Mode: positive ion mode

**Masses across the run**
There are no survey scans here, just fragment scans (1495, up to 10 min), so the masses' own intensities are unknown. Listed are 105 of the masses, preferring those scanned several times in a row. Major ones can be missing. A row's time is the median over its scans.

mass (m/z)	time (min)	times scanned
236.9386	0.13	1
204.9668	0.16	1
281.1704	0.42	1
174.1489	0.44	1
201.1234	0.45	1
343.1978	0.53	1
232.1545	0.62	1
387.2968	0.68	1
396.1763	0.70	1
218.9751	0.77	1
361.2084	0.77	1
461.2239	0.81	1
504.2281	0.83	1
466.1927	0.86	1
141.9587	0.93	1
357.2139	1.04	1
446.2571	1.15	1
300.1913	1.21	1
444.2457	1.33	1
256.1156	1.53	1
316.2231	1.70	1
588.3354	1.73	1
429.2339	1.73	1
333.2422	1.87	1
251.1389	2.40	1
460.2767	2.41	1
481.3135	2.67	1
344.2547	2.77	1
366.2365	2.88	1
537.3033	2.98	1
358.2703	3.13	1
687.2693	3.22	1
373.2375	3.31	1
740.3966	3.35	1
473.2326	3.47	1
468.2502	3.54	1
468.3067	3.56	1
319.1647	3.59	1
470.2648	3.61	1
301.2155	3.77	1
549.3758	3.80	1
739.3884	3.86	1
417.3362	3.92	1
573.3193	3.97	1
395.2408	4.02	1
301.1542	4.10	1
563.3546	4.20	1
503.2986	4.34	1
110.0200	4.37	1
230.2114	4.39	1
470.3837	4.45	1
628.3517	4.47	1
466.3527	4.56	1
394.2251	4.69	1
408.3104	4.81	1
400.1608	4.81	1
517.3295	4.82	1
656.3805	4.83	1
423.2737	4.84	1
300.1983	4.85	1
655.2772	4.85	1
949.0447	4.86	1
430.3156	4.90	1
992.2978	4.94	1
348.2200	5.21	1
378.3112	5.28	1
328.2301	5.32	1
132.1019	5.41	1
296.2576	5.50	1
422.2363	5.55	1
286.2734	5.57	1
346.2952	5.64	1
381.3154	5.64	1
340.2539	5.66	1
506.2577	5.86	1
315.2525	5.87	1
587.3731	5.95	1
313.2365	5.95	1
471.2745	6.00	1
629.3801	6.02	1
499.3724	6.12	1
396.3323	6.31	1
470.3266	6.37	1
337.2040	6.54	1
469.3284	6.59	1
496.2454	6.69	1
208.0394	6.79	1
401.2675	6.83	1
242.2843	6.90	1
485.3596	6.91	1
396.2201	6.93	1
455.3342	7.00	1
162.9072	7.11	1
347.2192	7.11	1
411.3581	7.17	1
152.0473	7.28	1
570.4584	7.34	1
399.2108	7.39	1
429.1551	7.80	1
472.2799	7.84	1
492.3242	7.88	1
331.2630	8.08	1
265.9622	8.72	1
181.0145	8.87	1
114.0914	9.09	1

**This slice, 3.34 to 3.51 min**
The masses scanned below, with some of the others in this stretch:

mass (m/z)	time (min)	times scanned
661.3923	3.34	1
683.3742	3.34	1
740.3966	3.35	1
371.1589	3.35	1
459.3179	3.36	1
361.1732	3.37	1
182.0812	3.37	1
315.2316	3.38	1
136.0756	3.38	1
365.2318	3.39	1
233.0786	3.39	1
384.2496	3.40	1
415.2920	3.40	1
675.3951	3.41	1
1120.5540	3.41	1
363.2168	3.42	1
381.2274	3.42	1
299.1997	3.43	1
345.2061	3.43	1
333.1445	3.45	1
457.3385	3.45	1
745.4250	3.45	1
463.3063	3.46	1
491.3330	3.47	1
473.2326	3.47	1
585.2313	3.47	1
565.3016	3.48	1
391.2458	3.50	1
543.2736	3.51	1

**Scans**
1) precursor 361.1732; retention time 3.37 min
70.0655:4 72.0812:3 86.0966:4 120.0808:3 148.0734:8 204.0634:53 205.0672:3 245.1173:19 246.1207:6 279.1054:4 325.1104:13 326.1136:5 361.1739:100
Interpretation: Tentative composition C17H26N2NaO5+. Another ion of the same compound would help confirm this.
Annotated peaks:
70.0655: C4H8N+
72.0812: C4H10N+
86.0966: C5H12N+
120.0808: C8H10N+
148.0734: C7H11NNaO+
204.0634: C9H11NNaO3+
245.1173: C15H17O3+
361.1739: C17H26N2NaO5+ precursor

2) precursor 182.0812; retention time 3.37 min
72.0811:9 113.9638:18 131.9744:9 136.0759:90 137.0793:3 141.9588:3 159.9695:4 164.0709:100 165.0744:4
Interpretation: The ion is C9H12NO3+.
Annotated peaks:
136.0759: C8H10NO+ loss of CH2O2
164.0709: C9H10NO2+ loss of H2O

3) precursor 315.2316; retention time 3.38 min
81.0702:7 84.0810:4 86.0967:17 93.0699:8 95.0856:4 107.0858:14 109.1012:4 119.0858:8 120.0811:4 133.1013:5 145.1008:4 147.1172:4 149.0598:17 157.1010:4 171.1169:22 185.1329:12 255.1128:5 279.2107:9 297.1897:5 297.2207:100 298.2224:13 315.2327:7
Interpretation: Level 4: C21H30O2 | [M+H]+.
Annotated peaks:
81.0702: C6H9+
93.0699: C7H9+
95.0856: C7H11+
107.0858: C8H11+
119.0858: C9H11+
133.1013: C10H13+
149.0598: C9H9O2+
157.1010: C12H13+
171.1169: C13H15+
185.1329: C14H17+
279.2107: C21H27+ loss of 2 H2O
297.2207: C21H29O+ loss of H2O
315.2327: C21H31O2+ precursor

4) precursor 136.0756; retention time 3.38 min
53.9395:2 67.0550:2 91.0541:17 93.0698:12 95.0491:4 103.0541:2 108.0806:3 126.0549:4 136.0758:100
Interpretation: The ion is C8H10NO+.
Annotated peaks:
67.0550: C5H7+ loss of C3H3NO
91.0541: C7H7+ loss of CH3NO
93.0698: C7H9+ loss of HNCO
95.0491: C6H7O+ loss of C2H3N
108.0806: C7H10N+ loss of CO
136.0758: C8H10NO+ precursor

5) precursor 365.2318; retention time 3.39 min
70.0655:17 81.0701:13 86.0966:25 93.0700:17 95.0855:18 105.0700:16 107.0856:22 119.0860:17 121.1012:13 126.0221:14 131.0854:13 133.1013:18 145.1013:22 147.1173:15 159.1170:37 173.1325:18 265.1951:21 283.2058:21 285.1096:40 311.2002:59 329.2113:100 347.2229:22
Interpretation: Losses from the precursor: 2 H2O to 329.2113, 3 H2O to 311.2002. Small ions: 173.1325 C13H17+, 159.1170 C12H15+, 147.1173 C11H15+, 145.1013 C11H13+, 133.1013 C10H13+, 131.0854 C10H11+, 121.1012 C9H13+, 119.0860 C9H11+, 107.0856 C8H11+, 105.0700 C8H9+, 95.0855 C7H11+, 93.0700 C7H9+, 86.0966 C5H12N+, 81.0701 C6H9+, 70.0655 C4H8N+. Commonly read as 86.0966 (leucine or isoleucine immonium), 70.0655 (proline immonium), though other structures fit.

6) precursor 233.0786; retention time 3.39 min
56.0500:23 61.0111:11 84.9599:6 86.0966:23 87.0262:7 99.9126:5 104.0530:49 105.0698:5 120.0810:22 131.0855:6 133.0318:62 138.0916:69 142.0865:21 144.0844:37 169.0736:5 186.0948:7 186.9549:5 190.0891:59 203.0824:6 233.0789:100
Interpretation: Small ions: 142.0865 C7H12NO2+, 131.0855 C10H11+, 105.0698 C8H9+, 86.0966 C5H12N+, 56.0500 C3H6N+. Commonly read as 86.0966 (leucine or isoleucine immonium), though other structures fit.

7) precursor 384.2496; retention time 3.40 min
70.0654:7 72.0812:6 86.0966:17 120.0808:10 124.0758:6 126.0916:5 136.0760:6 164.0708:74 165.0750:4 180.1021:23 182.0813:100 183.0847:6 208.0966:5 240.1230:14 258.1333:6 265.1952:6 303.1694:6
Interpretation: Tentative composition C19H34N3O5+. This scan alone may not settle the call.
Annotated peaks:
70.0654: C4H8N+
72.0812: C4H10N+
86.0966: C5H12N+
120.0808: C8H10N+
124.0758: C7H10NO+
126.0916: C7H12NO+
136.0760: C8H10NO+
164.0708: C9H10NO2+
180.1021: C10H14NO2+
182.0813: C9H12NO3+
208.0966: C11H14NO3+
240.1230: C12H18NO4+
258.1333: C12H20NO5+
303.1694: C17H23N2O3+

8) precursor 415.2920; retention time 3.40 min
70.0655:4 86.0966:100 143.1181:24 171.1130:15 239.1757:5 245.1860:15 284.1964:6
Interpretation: [M+H]+ of C20H38N4O5; a weak lead is CC(C)CC(NC(=O)C(CC(C)C)NC(=O)C(NC(=O)C(C)N)C(C)C)C(=O)O or something close to it.
Annotated peaks:
86.0966: C5H12N+
143.1181: C7H15N2O+
171.1130: C8H15N2O2+
239.1757: C13H23N2O2+
245.1860: C12H25N2O3+
284.1964: C14H26N3O3+

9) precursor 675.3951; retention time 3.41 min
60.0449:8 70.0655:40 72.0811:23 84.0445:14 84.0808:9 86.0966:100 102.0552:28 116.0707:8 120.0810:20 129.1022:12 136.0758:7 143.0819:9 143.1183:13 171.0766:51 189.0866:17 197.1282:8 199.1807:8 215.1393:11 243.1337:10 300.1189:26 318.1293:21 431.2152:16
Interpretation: Ion C30H55N6O11+, likely [M+H]+ of C30H54N6O11; structure open. This scan alone may not settle the call.
Annotated peaks:
60.0449: C2H6NO+
70.0655: C4H8N+
72.0811: C4H10N+
84.0445: C4H6NO+
84.0808: C5H10N+
86.0966: C5H12N+
102.0552: C4H8NO2+
116.0707: C5H10NO2+
120.0810: C8H10N+
129.1022: C6H13N2O+
136.0758: C8H10NO+
143.0819: C6H11N2O2+
143.1183: C7H15N2O+
171.0766: C7H11N2O3+
189.0866: C7H13N2O4+
197.1282: C10H17N2O2+
199.1807: C11H23N2O+
215.1393: C10H19N2O3+
243.1337: C11H19N2O4+
300.1189: C12H18N3O6+

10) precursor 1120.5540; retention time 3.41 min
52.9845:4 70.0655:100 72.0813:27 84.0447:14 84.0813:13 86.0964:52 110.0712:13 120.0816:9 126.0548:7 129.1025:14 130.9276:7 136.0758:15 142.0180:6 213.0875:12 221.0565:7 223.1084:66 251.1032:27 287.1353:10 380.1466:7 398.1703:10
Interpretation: Small ions: 136.0758 C8H10NO+, 129.1025 C6H13N2O+, 120.0816 C8H10N+, 110.0712 C5H8N3+, 86.0964 C5H12N+, 84.0813 C5H10N+, 84.0447 C4H6NO+, 72.0813 C4H10N+, 70.0655 C4H8N+. Commonly read as 136.0758 (tyrosine immonium), 86.0964 (leucine or isoleucine immonium), 70.0655 (proline immonium), though other structures fit.

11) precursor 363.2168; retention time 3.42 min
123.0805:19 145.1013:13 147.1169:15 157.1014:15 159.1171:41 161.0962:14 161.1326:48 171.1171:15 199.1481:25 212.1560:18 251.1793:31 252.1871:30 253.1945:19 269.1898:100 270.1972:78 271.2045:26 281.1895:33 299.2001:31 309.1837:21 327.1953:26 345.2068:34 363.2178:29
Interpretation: The ion is C21H31O5+.
Annotated peaks:
123.0805: C8H11O+
145.1013: C11H13+
147.1169: C11H15+
157.1014: C12H13+
159.1171: C12H15+
161.0962: C11H13O+
161.1326: C12H17+
171.1171: C13H15+
199.1481: C15H19+
212.1560: C16H20+•
251.1793: C19H23+
252.1871: C19H24+•
253.1945: C19H25+
269.1898: C19H25O+ loss of C2H6O4
270.1972: C19H26O+•
281.1895: C20H25O+
299.2001: C20H27O2+ loss of CH2O2 + H2O
327.1953: C21H27O3+ loss of 2 H2O
345.2068: C21H29O4+ loss of H2O
363.2178: C21H31O5+ precursor

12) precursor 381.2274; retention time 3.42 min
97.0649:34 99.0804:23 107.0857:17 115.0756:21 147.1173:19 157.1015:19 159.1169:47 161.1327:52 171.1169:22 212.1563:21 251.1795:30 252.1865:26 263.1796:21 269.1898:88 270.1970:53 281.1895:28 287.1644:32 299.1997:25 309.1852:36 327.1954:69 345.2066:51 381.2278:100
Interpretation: The ion is best explained as C21H33O6+.
Annotated peaks:
97.0649: C6H9O+
99.0804: C6H11O+
107.0857: C8H11+
115.0756: C6H11O2+
147.1173: C11H15+
157.1015: C12H13+
159.1169: C12H15+
161.1327: C12H17+
171.1169: C13H15+
212.1563: C16H20+•
251.1795: C19H23+
252.1865: C19H24+•
263.1796: C20H23+
269.1898: C19H25O+
270.1970: C19H26O+•
281.1895: C20H25O+
287.1644: C18H23O3+
299.1997: C20H27O2+
309.1852: C21H25O2+
327.1954: C21H27O3+ loss of 3 H2O
345.2066: C21H29O4+ loss of 2 H2O
381.2278: C21H33O6+ precursor

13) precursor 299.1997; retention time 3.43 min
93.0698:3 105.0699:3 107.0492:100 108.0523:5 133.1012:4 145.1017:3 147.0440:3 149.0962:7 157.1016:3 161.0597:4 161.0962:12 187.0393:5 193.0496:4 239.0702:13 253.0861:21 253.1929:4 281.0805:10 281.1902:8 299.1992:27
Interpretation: Formula candidates: C20H27O2+, score 0.61. Under C20H27O2+: assigned ions: 281.1902 C20H25O+, 161.0962 C11H13O+, 149.0962 C10H13O+, 133.1012 C10H13+, 107.0492 C7H7O+.

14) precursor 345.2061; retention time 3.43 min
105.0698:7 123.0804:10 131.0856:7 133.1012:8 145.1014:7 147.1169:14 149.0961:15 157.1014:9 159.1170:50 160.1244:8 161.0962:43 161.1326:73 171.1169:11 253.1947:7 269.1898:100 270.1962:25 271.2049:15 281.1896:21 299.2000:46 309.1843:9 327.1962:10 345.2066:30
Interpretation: The ion is C21H29O4+.
Annotated peaks:
105.0698: C8H9+
123.0804: C8H11O+
131.0856: C10H11+
133.1012: C10H13+
145.1014: C11H13+
147.1169: C11H15+
149.0961: C10H13O+
157.1014: C12H13+
159.1170: C12H15+
161.0962: C11H13O+
161.1326: C12H17+
171.1169: C13H15+
253.1947: C19H25+ loss of C2H4O4
269.1898: C19H25O+ loss of C2H4O3
271.2049: C19H27O+ loss of C2H2O3
281.1896: C20H25O+ loss of CH2O2 + H2O
299.2000: C20H27O2+ loss of CH2O2
309.1843: C21H25O2+ loss of 2 H2O
327.1962: C21H27O3+ loss of H2O
345.2066: C21H29O4+ precursor

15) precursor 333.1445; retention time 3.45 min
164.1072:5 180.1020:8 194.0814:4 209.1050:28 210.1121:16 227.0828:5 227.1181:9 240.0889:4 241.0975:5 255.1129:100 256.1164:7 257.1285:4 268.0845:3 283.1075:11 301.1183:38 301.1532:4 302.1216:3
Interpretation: Ion C17H21N2O5+, likely [M+H]+ of C17H20N2O5; structure open.
Annotated peaks:
164.1072: C10H14NO+
180.1020: C10H14NO2+
194.0814: C10H12NO3+
209.1050: C11H15NO3+•
210.1121: C11H16NO3+
227.1181: C14H15N2O+
241.0975: C14H13N2O2+ loss of C3H8O3
255.1129: C15H15N2O2+ loss of C2H6O3
283.1075: C16H15N2O3+
301.1183: C16H17N2O4+ loss of CH4O

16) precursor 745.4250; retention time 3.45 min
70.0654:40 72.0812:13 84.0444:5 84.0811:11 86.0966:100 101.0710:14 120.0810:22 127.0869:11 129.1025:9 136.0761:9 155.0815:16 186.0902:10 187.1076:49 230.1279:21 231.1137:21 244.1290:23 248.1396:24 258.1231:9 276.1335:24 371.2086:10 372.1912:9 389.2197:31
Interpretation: Tentative composition C36H57N8O9+.
Annotated peaks:
70.0654: C4H8N+
72.0812: C4H10N+
84.0444: C4H6NO+
84.0811: C5H10N+
86.0966: C5H12N+
101.0710: C4H9N2O+
120.0810: C8H10N+
127.0869: C6H11N2O+
129.1025: C6H13N2O+
136.0761: C8H10NO+
155.0815: C7H11N2O2+
186.0902: C10H10N4+•
187.1076: C8H15N2O3+
230.1279: C11H14N6+•
231.1137: C13H15N2O2+
244.1290: C10H18N3O4+
248.1396: C13H18N3O2+
258.1231: C14H16N3O2+
371.2086: C20H27N4O3+
372.1912: C20H26N3O4+

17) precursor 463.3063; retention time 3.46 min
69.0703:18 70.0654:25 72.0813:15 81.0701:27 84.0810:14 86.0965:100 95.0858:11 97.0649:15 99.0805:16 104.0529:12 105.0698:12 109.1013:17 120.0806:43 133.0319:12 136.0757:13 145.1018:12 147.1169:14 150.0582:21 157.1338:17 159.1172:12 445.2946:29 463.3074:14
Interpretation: Small ions: 159.1172 C12H15+, 157.1338 C8H17N2O+, 147.1169 C11H15+, 145.1018 C11H13+, 136.0757 C8H10NO+, 120.0806 C8H10N+, 109.1013 C8H13+, 105.0698 C8H9+, 99.0805 C6H11O+, 97.0649 C6H9O+, 95.0858 C7H11+, 86.0965 C5H12N+, 84.0810 C5H10N+, 81.0701 C6H9+, 72.0813 C4H10N+, 70.0654 C4H8N+, 69.0703 C5H9+. Commonly read as 120.0806 (phenylalanine immonium), 86.0965 (leucine or isoleucine immonium), 70.0654 (proline immonium), though other structures fit. Formula candidates: C28H39N4O2+, score 0.33.

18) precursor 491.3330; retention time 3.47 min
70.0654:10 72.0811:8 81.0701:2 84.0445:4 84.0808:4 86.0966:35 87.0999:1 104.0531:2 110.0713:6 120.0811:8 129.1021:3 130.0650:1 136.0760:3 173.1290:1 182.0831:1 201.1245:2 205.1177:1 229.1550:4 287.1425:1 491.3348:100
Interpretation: Small ions: 136.0760 C8H10NO+, 129.1021 C6H13N2O+, 120.0811 C8H10N+, 110.0713 C5H8N3+, 86.0966 C5H12N+, 84.0808 C5H10N+, 84.0445 C4H6NO+, 72.0811 C4H10N+, 70.0654 C4H8N+. Commonly read as 120.0811 (phenylalanine immonium), 110.0713 (histidine immonium), 86.0966 (leucine or isoleucine immonium), though other structures fit.

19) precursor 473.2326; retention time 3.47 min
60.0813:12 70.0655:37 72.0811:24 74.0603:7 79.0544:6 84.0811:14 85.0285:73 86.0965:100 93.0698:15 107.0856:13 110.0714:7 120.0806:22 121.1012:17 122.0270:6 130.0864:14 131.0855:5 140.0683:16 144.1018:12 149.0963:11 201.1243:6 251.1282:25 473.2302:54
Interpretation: Small ions: 149.0963 C10H13O+, 144.1018 C7H14NO2+, 131.0855 C10H11+, 130.0864 C6H12NO2+, 121.1012 C9H13+, 120.0806 C8H10N+, 110.0714 C5H8N3+, 107.0856 C8H11+, 93.0698 C7H9+, 86.0965 C5H12N+, 85.0285 C4H5O2+, 84.0811 C5H10N+, 79.0544 C6H7+, 74.0603 C3H8NO+, 72.0811 C4H10N+, 70.0655 C4H8N+, 60.0813 C3H10N+. Commonly read as 120.0806 (phenylalanine immonium), 86.0965 (leucine or isoleucine immonium), 85.0285 (the acylcarnitine marker), though other structures fit.

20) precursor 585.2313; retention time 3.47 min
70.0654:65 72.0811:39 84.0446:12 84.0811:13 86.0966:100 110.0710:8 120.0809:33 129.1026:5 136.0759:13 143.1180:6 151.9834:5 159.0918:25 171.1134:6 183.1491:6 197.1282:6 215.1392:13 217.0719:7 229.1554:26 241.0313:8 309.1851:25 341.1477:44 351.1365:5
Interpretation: Small ions: 171.1134 C8H15N2O2+, 159.0918 C10H11N2+, 143.1180 C7H15N2O+, 136.0759 C8H10NO+, 129.1026 C6H13N2O+, 120.0809 C8H10N+, 110.0710 C5H8N3+, 86.0966 C5H12N+, 84.0811 C5H10N+, 84.0446 C4H6NO+, 72.0811 C4H10N+, 70.0654 C4H8N+. Commonly read as 159.0918 (tryptophan immonium), 120.0809 (phenylalanine immonium), 86.0966 (leucine or isoleucine immonium), though other structures fit.

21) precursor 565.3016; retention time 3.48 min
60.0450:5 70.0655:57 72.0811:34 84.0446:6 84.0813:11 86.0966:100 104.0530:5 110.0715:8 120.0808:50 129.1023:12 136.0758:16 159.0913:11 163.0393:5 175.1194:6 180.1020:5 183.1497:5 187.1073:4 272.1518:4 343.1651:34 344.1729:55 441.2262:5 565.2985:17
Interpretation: Small ions: 159.0913 C10H11N2+, 136.0758 C8H10NO+, 129.1023 C6H13N2O+, 120.0808 C8H10N+, 110.0715 C5H8N3+, 86.0966 C5H12N+, 84.0813 C5H10N+, 84.0446 C4H6NO+, 72.0811 C4H10N+, 70.0655 C4H8N+, 60.0450 C2H6NO+. Commonly read as 136.0758 (tyrosine immonium), 120.0808 (phenylalanine immonium), 86.0966 (leucine or isoleucine immonium), though other structures fit. Formula candidates: C31H41N4O6+, score 0.12.

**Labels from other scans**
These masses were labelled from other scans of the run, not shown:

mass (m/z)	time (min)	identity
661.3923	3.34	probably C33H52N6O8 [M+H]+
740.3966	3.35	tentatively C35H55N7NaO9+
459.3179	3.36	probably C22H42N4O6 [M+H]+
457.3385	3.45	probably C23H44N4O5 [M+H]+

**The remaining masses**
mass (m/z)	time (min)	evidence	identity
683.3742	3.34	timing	probably [M+Na]+ of the molecule that gives 661.3923 (C33H52N6O8)
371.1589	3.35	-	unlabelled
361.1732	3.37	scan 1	tentatively C17H26N2NaO5+
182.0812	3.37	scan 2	C9H12NO3+
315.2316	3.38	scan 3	probably C21H30O2 [M+H]+
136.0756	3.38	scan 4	C8H10NO+
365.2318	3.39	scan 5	unlabelled
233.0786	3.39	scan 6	unlabelled
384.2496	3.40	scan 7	tentatively C19H34N3O5+
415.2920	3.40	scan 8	tentatively CC(C)CC(NC(=O)C(CC(C)C)NC(=O)C(NC(=O)C(C)N)C(C)C)C(=O)O or an isomer, C20H38N4O5 [M+H]+
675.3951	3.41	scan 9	probably C30H54N6O11 [M+H]+
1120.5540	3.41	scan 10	unlabelled
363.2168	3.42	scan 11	C21H31O5+
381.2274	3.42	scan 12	C21H33O6+
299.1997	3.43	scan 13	unlabelled
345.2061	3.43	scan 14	C21H29O4+
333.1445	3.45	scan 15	probably C17H20N2O5 [M+H]+
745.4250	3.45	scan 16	tentatively C36H57N8O9+
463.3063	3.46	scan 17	unlabelled
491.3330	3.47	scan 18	unlabelled
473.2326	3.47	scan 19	unlabelled
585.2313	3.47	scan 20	unlabelled
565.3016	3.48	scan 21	unlabelled
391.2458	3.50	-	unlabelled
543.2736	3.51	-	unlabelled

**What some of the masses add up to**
- At 3.34 min, 2 masses probably come from one molecule, C33H52N6O8: 661.3923 [M+H]+ and 683.3742 [M+Na]+.